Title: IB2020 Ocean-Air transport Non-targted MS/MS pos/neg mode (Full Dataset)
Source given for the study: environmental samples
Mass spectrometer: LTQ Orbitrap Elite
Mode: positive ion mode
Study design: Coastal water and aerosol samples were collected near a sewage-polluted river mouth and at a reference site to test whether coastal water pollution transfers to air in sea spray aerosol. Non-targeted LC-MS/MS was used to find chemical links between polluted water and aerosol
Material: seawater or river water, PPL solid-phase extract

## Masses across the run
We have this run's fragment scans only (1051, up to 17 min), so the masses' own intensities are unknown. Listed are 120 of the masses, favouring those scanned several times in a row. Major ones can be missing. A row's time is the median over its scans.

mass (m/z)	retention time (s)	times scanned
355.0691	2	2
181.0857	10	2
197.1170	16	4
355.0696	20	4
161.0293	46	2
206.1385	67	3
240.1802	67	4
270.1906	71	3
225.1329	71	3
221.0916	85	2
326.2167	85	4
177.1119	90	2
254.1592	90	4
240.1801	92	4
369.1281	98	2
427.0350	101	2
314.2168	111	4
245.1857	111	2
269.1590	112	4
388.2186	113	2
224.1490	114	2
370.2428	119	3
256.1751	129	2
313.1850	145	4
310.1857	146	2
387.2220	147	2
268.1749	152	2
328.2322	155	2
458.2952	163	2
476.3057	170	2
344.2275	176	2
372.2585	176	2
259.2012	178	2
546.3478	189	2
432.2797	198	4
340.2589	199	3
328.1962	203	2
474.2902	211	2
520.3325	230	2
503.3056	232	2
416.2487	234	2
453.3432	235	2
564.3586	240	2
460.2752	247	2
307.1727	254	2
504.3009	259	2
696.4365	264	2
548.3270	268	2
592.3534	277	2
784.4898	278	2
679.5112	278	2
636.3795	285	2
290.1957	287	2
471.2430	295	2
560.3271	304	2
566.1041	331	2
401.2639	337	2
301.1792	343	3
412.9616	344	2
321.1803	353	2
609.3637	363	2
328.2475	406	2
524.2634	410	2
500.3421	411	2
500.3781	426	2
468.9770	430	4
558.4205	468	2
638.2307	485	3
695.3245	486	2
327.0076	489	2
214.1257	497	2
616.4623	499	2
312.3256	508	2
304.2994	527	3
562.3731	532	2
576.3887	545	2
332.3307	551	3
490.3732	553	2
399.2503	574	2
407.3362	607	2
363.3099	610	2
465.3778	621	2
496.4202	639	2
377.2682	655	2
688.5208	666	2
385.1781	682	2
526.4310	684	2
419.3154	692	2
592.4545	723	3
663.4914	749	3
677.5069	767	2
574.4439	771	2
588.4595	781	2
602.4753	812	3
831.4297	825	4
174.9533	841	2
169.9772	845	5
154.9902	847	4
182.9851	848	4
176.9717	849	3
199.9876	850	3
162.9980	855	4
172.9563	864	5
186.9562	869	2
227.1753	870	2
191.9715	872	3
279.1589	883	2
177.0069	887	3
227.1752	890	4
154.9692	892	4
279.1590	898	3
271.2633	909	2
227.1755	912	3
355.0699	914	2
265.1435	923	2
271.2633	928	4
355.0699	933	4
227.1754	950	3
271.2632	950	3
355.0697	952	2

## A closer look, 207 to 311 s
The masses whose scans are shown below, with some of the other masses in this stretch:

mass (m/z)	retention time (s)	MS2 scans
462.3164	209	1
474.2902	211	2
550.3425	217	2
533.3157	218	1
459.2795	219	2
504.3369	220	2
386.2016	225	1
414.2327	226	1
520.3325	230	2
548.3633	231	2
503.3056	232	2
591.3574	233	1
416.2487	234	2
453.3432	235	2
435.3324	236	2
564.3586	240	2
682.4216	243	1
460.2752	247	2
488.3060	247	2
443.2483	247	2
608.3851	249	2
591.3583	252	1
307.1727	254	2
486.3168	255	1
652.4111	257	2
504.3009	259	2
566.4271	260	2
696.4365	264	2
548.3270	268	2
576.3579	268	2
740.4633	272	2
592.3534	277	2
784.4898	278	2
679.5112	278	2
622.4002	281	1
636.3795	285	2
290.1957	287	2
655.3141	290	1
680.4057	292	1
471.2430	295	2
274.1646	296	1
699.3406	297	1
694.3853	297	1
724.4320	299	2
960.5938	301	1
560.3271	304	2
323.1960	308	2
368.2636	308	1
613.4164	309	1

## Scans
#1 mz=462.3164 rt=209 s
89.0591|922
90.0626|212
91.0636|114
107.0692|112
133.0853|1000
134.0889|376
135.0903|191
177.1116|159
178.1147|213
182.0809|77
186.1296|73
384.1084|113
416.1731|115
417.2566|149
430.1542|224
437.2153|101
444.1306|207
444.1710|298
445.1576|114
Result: Neutral losses: C2H7N to 417.2566. Low-mass fragments fit 133.0853 C6H13O3+, 107.0692 C4H11O3+, 89.0591 C4H9O2+.

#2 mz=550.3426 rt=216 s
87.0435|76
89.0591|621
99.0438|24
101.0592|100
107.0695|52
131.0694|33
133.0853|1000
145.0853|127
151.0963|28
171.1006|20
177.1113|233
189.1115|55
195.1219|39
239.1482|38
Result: [M+NH4]+ of C23H48O13; a weak lead is OCCOCCOCCOCC(COCCOCCO)(COCCOCCO)COCCOCCO or something close to it. Estimated probability 0.52.
Annotated peaks:
87.0435: C4H7O2+
89.0591: C4H9O2+
101.0592: C5H9O2+
107.0695: C4H11O3+
133.0853: C6H13O3+
145.0853: C7H13O3+
177.1113: C8H17O4+
189.1115: C9H17O4+

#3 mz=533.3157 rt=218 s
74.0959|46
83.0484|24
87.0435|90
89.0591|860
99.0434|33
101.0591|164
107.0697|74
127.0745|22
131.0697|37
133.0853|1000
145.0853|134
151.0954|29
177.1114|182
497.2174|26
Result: Appears at about the same time as scan 2, and together they fit one molecule, C23H48O13, as [M+NH4]+ there and [M+H]+ here. [M+H]+ of C23H48O13; a weak lead is OCCOCCOCCOCC(COCCOCCO)(COCCOCCO)COCCOCCO or something close to it. Estimated probability 0.50.
Annotated peaks:
87.0435: C4H7O2+
89.0591: C4H9O2+
101.0591: C5H9O2+
107.0697: C4H11O3+
133.0853: C6H13O3+
145.0853: C7H13O3+
177.1114: C8H17O4+

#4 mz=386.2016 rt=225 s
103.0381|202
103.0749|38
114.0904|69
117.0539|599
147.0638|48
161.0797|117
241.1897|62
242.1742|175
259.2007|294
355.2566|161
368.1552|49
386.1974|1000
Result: Best ion formula, uncertain: C15H32NO10+. A better scan would help confirm this. Estimated probability 0.74.
Annotated peaks:
103.0381: C4H7O3+
103.0749: C5H11O2+
117.0539: C5H9O3+
147.0638: C6H11O4+
161.0797: C7H13O4+
242.1742: C13H24NO3+
386.1974: C15H32NO10+ (precursor)

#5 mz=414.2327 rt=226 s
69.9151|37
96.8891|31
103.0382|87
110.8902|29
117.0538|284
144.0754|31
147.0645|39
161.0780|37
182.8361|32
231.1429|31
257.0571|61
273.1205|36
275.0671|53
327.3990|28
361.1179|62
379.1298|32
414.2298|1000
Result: The ion is C17H36NO10+. A better scan would help confirm this.

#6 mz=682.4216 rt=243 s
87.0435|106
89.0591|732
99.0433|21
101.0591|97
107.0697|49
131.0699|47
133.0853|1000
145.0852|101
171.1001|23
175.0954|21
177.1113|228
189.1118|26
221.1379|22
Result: Likely formula C29H60O16 ([M+NH4]+, ion C29H64NO16+). Estimated probability 0.79.
Annotated peaks:
87.0435: C4H7O2+
89.0591: C4H9O2+
101.0591: C5H9O2+
107.0697: C4H11O3+
131.0699: C6H11O3+
133.0853: C6H13O3+
145.0852: C7H13O3+
177.1113: C8H17O4+
Chance of each structure for C29H60O16 [M+NH4]+:
OCCOCCOCCOCCOCCOCCOCCOCC(O)COCCOCCOCCOCCOCCOCCO (in silico): 0.09
COC(O)COCCOCCOCCOCCOCCOCCOCCOCCOCCOCCOCCOCCOCCO: 0.05
OCCOCCOCCOCCOCCOCCOCC(O)CC(O)COCCOCCOCCOCCOCCOCCO (in silico): 0.03
none of these: 0.83

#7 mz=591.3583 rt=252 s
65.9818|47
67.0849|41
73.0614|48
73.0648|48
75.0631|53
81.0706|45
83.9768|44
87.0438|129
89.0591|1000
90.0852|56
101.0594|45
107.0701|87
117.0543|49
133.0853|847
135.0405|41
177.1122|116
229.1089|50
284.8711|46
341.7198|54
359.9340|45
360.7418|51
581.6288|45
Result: Likely HO-PEG13-OH, OCCOCCOCCOCCOCCOCCOCCOCCOCCOCCOCCOCCOCCO (C26H54O14, [M+H]+). Estimated probability 0.77. Likely class: Organooxygen compounds.
Annotated peaks:
73.0648: C4H9O+
87.0438: C4H7O2+
89.0591: C4H9O2+ (piece *CCOCCO)
101.0594: C5H9O2+
107.0701: C4H11O3+ (piece *OCCOCCO)
117.0543: C5H9O3+
133.0853: C6H13O3+ (piece *CCOCCOCCO)
177.1122: C8H17O4+ (piece *CCOCCOCCOCCO)
Chance of each structure for C26H54O14 [M+H]+:
HO-PEG13-OH, OCCOCCOCCOCCOCCOCCOCCOCCOCCOCCOCCOCCOCCO: 0.77
none of these: 0.23

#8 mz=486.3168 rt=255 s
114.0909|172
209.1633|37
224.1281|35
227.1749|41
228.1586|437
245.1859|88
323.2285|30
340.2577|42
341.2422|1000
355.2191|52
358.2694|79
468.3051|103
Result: Likely O=C(O)CCCCCNC(=O)CCCCCNC(=O)CCCCCNC(=O)CCCCC(=O)O (C24H43N3O7, [M+H]+). Estimated probability 0.72.
Annotated peaks:
114.0909: C6H12NO+
227.1749: C12H23N2O2+
228.1586: C12H22NO3+ (piece *CCCCCC(=O)NCCCCCC(=O)O)
340.2577: C18H34N3O3+
341.2422: C18H33N2O4+ (piece *CCCCCC(=O)NCCCCCC(=O)NCCCCCC(=O)O)
468.3051: C24H42N3O6+
Chance of each structure for C24H43N3O7 [M+H]+:
O=C(O)CCCCCNC(=O)CCCCCNC(=O)CCCCCNC(=O)CCCCC(=O)O: 0.72
none of these: 0.28

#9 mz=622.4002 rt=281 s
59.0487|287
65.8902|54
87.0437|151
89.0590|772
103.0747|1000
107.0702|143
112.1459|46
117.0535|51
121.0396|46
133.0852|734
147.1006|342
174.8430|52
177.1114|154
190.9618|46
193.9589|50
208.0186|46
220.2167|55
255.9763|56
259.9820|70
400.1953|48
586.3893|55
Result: [M+NH4]+ of C27H56O14; best candidate, uncertain: COCCOCCOCCOCCOCCOCCOCCOCCOCCOCCOCCOCCOCCO. Estimated probability 0.63. Likely class: Organooxygen compounds.
Annotated peaks:
59.0487: C3H7O+
87.0437: C4H7O2+
89.0590: C4H9O2+
103.0747: C5H11O2+
107.0702: C4H11O3+
117.0535: C5H9O3+
133.0852: C6H13O3+
147.1006: C7H15O3+
177.1114: C8H17O4+
Chance of each structure for C27H56O14 [M+NH4]+:
COCCOCCOCCOCCOCCOCCOCCOCCOCCOCCOCCOCCOCCO: 0.63
none of these: 0.37

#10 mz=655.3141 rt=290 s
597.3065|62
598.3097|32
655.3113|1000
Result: [M+Na]+ of C27H52O16; best candidate, uncertain: COC(=O)COCCOCCOCCOCCOCCOCCOCCOCCOCCOCCOCCOCC(=O)O. Estimated probability 0.65. Likely class: Carboxylic acids and derivatives. Another ion of the same compound would help confirm this.

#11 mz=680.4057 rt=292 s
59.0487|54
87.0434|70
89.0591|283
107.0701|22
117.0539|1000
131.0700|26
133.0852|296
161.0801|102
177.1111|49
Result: [M+NH4]+ of C29H58O16; best candidate, uncertain: COC(=O)COCCOCCOCCOCCOCCOCCOCCOCCOCCOCCOCCOCCOCCO. Estimated probability 0.69. Likely class: Carboxylic acids and derivatives.
Annotated peaks:
59.0487: C3H7O+
87.0434: C4H7O2+
89.0591: C4H9O2+
117.0539: C5H9O3+
133.0852: C6H13O3+
161.0801: C7H13O4+
177.1111: C8H17O4+
Chance of each structure for C29H58O16 [M+NH4]+:
COC(=O)COCCOCCOCCOCCOCCOCCOCCOCCOCCOCCOCCOCCOCCO: 0.69
O=C(O)CCOCCOCCOCCOCCOCCOCCOCCOCCOCCOCCOCCOCCOCCO: 0.03
none of these: 0.28

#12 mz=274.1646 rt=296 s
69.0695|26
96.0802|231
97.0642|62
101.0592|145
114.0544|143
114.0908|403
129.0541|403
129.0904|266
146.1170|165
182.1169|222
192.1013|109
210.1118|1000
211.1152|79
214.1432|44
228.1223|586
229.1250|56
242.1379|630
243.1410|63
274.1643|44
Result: Likely formula C13H23NO5 ([M+H]+, ion C13H24NO5+). Estimated probability 0.99. Likely class: Fatty Acyls.
Annotated peaks:
96.0802: C6H10N+
97.0642: C6H9O+
101.0592: C5H9O2+
114.0544: C5H8NO2+
114.0908: C6H12NO+
129.0541: C6H9O3+
129.0904: C7H13O2+
146.1170: C7H16NO2+
182.1169: C10H16NO2+
192.1013: C11H14NO2+
210.1118: C11H16NO3+
214.1432: C11H20NO3+
228.1223: C11H18NO4+
242.1379: C12H20NO4+
274.1643: C13H24NO5+ (precursor)
Chance of each structure for C13H23NO5 [M+H]+:
COC(=O)CCCCCNC(=O)CCCC(=O)OC (in silico): 0.11
6-[(6-methoxy-6-oxohexyl)amino]-6-oxohexanoic acid, COC(=O)CCCCCNC(=O)CCCCC(=O)O: 0.04
none of these: 0.85

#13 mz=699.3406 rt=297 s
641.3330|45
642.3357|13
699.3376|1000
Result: [M+Na]+ of C29H56O17; best candidate, uncertain: COC(=O)COCCOCCOCCOCCOCCOCCOCCOCCOCCOCCOCCOCCOCC(=O)O. Estimated probability 0.57. Likely class: Carboxylic acids and derivatives. Another ion of the same compound would help confirm this.

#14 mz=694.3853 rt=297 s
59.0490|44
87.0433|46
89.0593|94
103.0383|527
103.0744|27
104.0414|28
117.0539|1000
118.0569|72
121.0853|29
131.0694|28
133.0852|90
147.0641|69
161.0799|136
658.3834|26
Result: Comes out with scan 13, and the two masses fit one molecule, C29H56O17, as [M+Na]+ there and [M+NH4]+ here. [M+NH4]+ of C29H56O17; best candidate, uncertain: COC(=O)COCCOCCOCCOCCOCCOCCOCCOCCOCCOCCOCCOCCOCC(=O)O. Estimated probability 0.61. Likely class: Carboxylic acids and derivatives.
Annotated peaks:
59.0490: C3H7O+
87.0433: C4H7O2+
89.0593: C4H9O2+
103.0383: C4H7O3+
117.0539: C5H9O3+
133.0852: C6H13O3+
147.0641: C6H11O4+
161.0799: C7H13O4+
Chance of each structure for C29H56O17 [M+NH4]+:
COC(=O)COCCOCCOCCOCCOCCOCCOCCOCCOCCOCCOCCOCCOCC(=O)O: 0.61
none of these: 0.39

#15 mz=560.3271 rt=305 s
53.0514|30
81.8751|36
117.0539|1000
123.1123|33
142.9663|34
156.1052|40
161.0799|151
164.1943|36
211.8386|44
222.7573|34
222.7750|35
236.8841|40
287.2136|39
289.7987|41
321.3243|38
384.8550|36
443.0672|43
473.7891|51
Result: Likely formula C24H46O13 ([M+NH4]+, ion C24H50NO13+). A better scan would help confirm this. Estimated probability 0.92.
Annotated peaks:
117.0539: C5H9O3+
161.0799: C7H13O4+
Chance of each structure for C24H46O13 [M+NH4]+:
CCOC(=O)CCOCCOCCOCCOCCOCCOCCOCCOCCOCC(=O)OC: 0.09
COC(=O)CCCOCCOCCOCCOCCOCCOCCOCCOCCOCC(=O)OC (in silico): 0.04
COC(=O)COCCOCCOCCOCCOCCOCCOCCOCCOCCOCC(C)=O (in silico): 0.03
none of these: 0.84

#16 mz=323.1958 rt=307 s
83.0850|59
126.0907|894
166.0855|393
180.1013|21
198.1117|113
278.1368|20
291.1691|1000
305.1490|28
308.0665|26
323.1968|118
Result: Likely formula C17H26N2O4 ([M+H]+, ion C17H27N2O4+). Estimated probability 0.74.
Annotated peaks:
83.0850: C6H11+
126.0907: C7H12NO+
166.0855: C9H12NO2+
198.1117: C10H16NO3+
291.1691: C16H23N2O3+
323.1968: C17H27N2O4+ (precursor)

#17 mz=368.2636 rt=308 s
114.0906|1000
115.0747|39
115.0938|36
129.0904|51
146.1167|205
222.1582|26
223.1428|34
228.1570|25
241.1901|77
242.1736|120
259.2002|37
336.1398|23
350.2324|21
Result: Best ion formula, uncertain: C17H38NO7+. A better scan would help confirm this. Estimated probability 0.86.
Annotated peaks:
129.0904: C7H13O2+

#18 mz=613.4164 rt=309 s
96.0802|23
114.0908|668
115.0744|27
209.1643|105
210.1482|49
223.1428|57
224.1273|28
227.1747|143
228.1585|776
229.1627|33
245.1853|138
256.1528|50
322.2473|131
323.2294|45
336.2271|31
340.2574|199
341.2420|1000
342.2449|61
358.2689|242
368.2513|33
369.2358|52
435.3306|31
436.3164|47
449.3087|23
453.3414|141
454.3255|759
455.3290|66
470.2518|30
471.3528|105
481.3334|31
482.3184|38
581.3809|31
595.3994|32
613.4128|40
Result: Likely formula C31H56N4O8 ([M+H]+, ion C31H57N4O8+). Estimated probability 0.90.
Annotated peaks:
114.0908: C6H12NO+
209.1643: C12H21N2O+
210.1482: C12H20NO2+
223.1428: C12H19N2O2+
227.1747: C12H23N2O2+
228.1585: C12H22NO3+
245.1853: C12H25N2O3+
256.1528: C13H22NO4+
322.2473: C18H32N3O2+
340.2574: C18H34N3O3+
341.2420: C18H33N2O4+
358.2689: C18H36N3O4+
369.2358: C19H33N2O5+
454.3255: C24H44N3O5+
471.3528: C24H47N4O5+
613.4128: C31H57N4O8+ (precursor)

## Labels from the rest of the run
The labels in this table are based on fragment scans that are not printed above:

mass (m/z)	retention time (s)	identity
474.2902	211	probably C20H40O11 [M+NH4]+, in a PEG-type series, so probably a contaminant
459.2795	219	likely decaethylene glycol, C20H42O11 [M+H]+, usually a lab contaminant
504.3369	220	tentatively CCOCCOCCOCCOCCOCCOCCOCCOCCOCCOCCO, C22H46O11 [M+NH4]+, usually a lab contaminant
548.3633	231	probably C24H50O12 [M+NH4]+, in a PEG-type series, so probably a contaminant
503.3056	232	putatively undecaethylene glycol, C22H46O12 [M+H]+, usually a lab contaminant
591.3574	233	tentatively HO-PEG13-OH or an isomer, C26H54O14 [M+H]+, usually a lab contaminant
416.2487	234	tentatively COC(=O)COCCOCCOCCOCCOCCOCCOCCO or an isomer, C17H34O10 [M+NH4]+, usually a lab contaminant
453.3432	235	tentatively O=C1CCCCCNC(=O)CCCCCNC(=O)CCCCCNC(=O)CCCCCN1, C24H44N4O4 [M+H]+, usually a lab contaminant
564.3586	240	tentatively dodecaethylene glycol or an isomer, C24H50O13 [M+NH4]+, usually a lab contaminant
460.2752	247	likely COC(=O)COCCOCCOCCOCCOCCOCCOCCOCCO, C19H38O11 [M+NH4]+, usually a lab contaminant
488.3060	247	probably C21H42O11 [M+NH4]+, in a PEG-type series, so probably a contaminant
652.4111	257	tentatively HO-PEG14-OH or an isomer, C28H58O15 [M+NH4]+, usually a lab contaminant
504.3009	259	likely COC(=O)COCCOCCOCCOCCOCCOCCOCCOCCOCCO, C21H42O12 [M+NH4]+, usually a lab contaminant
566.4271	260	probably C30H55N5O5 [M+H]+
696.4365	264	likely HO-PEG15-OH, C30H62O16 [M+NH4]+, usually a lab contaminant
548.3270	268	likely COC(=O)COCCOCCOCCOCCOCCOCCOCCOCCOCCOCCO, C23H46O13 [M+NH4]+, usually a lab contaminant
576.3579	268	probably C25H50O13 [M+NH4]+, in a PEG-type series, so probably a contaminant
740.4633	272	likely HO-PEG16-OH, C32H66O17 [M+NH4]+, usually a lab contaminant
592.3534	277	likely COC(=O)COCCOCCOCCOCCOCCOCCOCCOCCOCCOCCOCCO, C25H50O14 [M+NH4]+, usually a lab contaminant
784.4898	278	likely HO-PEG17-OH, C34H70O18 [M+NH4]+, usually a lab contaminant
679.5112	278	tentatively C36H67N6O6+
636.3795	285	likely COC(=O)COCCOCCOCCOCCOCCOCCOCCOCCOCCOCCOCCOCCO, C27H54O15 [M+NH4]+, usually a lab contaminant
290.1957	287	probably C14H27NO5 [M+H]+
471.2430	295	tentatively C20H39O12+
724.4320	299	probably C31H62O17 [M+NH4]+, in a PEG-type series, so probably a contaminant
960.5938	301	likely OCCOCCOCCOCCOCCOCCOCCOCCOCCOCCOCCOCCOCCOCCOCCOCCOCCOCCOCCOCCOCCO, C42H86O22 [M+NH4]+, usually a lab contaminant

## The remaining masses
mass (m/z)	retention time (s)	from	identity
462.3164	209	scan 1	unassigned
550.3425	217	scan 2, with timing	probably [M+NH4]+ of the molecule that gives 533.3157 (tentatively OCCOCCOCCOCC(COCCOCCO)(COCCOCCO)COCCOCCO or an isomer), usually a lab contaminant
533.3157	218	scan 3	tentatively OCCOCCOCCOCC(COCCOCCO)(COCCOCCO)COCCOCCO or an isomer, C23H48O13 [M+H]+, usually a lab contaminant
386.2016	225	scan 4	tentatively C15H32NO10+, in a PEG-type series, so probably a contaminant
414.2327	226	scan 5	probably C17H36NO10+
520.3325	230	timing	probably [M+NH4]+ of the molecule that gives 503.3056 (putatively undecaethylene glycol), usually a lab contaminant
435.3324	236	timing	probably [M+H-H2O]+ of the molecule that gives 453.3432 (tentatively O=C1CCCCCNC(=O)CCCCCNC(=O)CCCCCNC(=O)CCCCCN1), usually a lab contaminant
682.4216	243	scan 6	probably C29H60O16 [M+NH4]+
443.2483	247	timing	probably [M+H]+ of the molecule that gives 460.2752 (likely COC(=O)COCCOCCOCCOCCOCCOCCOCCOCCO), usually a lab contaminant
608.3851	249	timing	probably [M+NH4]+ of the molecule that gives 591.3583 (likely HO-PEG13-OH), usually a lab contaminant
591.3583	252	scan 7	likely HO-PEG13-OH, C26H54O14 [M+H]+, usually a lab contaminant
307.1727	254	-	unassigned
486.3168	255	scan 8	likely O=C(O)CCCCCNC(=O)CCCCCNC(=O)CCCCCNC(=O)CCCCC(=O)O, C24H43N3O7 [M+H]+, usually a lab contaminant
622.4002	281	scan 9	tentatively COCCOCCOCCOCCOCCOCCOCCOCCOCCOCCOCCOCCOCCO, C27H56O14 [M+NH4]+, usually a lab contaminant
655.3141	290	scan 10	tentatively COC(=O)COCCOCCOCCOCCOCCOCCOCCOCCOCCOCCOCCOCC(=O)O, C27H52O16 [M+Na]+, usually a lab contaminant
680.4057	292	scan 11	tentatively COC(=O)COCCOCCOCCOCCOCCOCCOCCOCCOCCOCCOCCOCCOCCO, C29H58O16 [M+NH4]+, usually a lab contaminant
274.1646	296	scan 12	probably C13H23NO5 [M+H]+
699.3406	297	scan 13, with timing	probably [M+Na]+ of the molecule that gives 694.3853 (C29H56O17), usually a lab contaminant
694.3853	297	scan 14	tentatively COC(=O)COCCOCCOCCOCCOCCOCCOCCOCCOCCOCCOCCOCCOCC(=O)O, C29H56O17 [M+NH4]+, usually a lab contaminant
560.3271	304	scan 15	probably C24H46O13 [M+NH4]+
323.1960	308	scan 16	probably C17H26N2O4 [M+H]+
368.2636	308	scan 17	tentatively C17H38NO7+
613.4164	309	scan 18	probably C31H56N4O8 [M+H]+

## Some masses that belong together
- At 218 s, 2 masses probably come from one molecule, tentatively OCCOCCOCCOCC(COCCOCCO)(COCCOCCO)COCCOCCO or an isomer (C23H48O13), usually a lab contaminant: 533.3157 [M+H]+ and 550.3425 [M+NH4]+.
- At 232 s, 2 masses probably come from one molecule, putatively undecaethylene glycol (C22H46O12), usually a lab contaminant: 503.3056 [M+H]+ and 520.3325 [M+NH4]+.
- At 235 s, 2 masses probably come from one molecule, tentatively O=C1CCCCCNC(=O)CCCCCNC(=O)CCCCCNC(=O)CCCCCN1 (C24H44N4O4), usually a lab contaminant: 453.3432 [M+H]+ and 435.3324 [M+H-H2O]+.
- At 247 s, 2 masses probably come from one molecule, likely COC(=O)COCCOCCOCCOCCOCCOCCOCCOCCO (C19H38O11), usually a lab contaminant: 460.2752 [M+NH4]+ and 443.2483 [M+H]+.
- At 252 s, 2 masses probably come from one molecule, likely HO-PEG13-OH (C26H54O14), usually a lab contaminant: 591.3583 [M+H]+ and 608.3851 [M+NH4]+.
- At 297 s, 2 masses probably come from one molecule, tentatively COC(=O)COCCOCCOCCOCCOCCOCCOCCOCCOCCOCCOCCOCCOCC(=O)O (C29H56O17), usually a lab contaminant: 694.3853 [M+NH4]+ and 699.3406 [M+Na]+.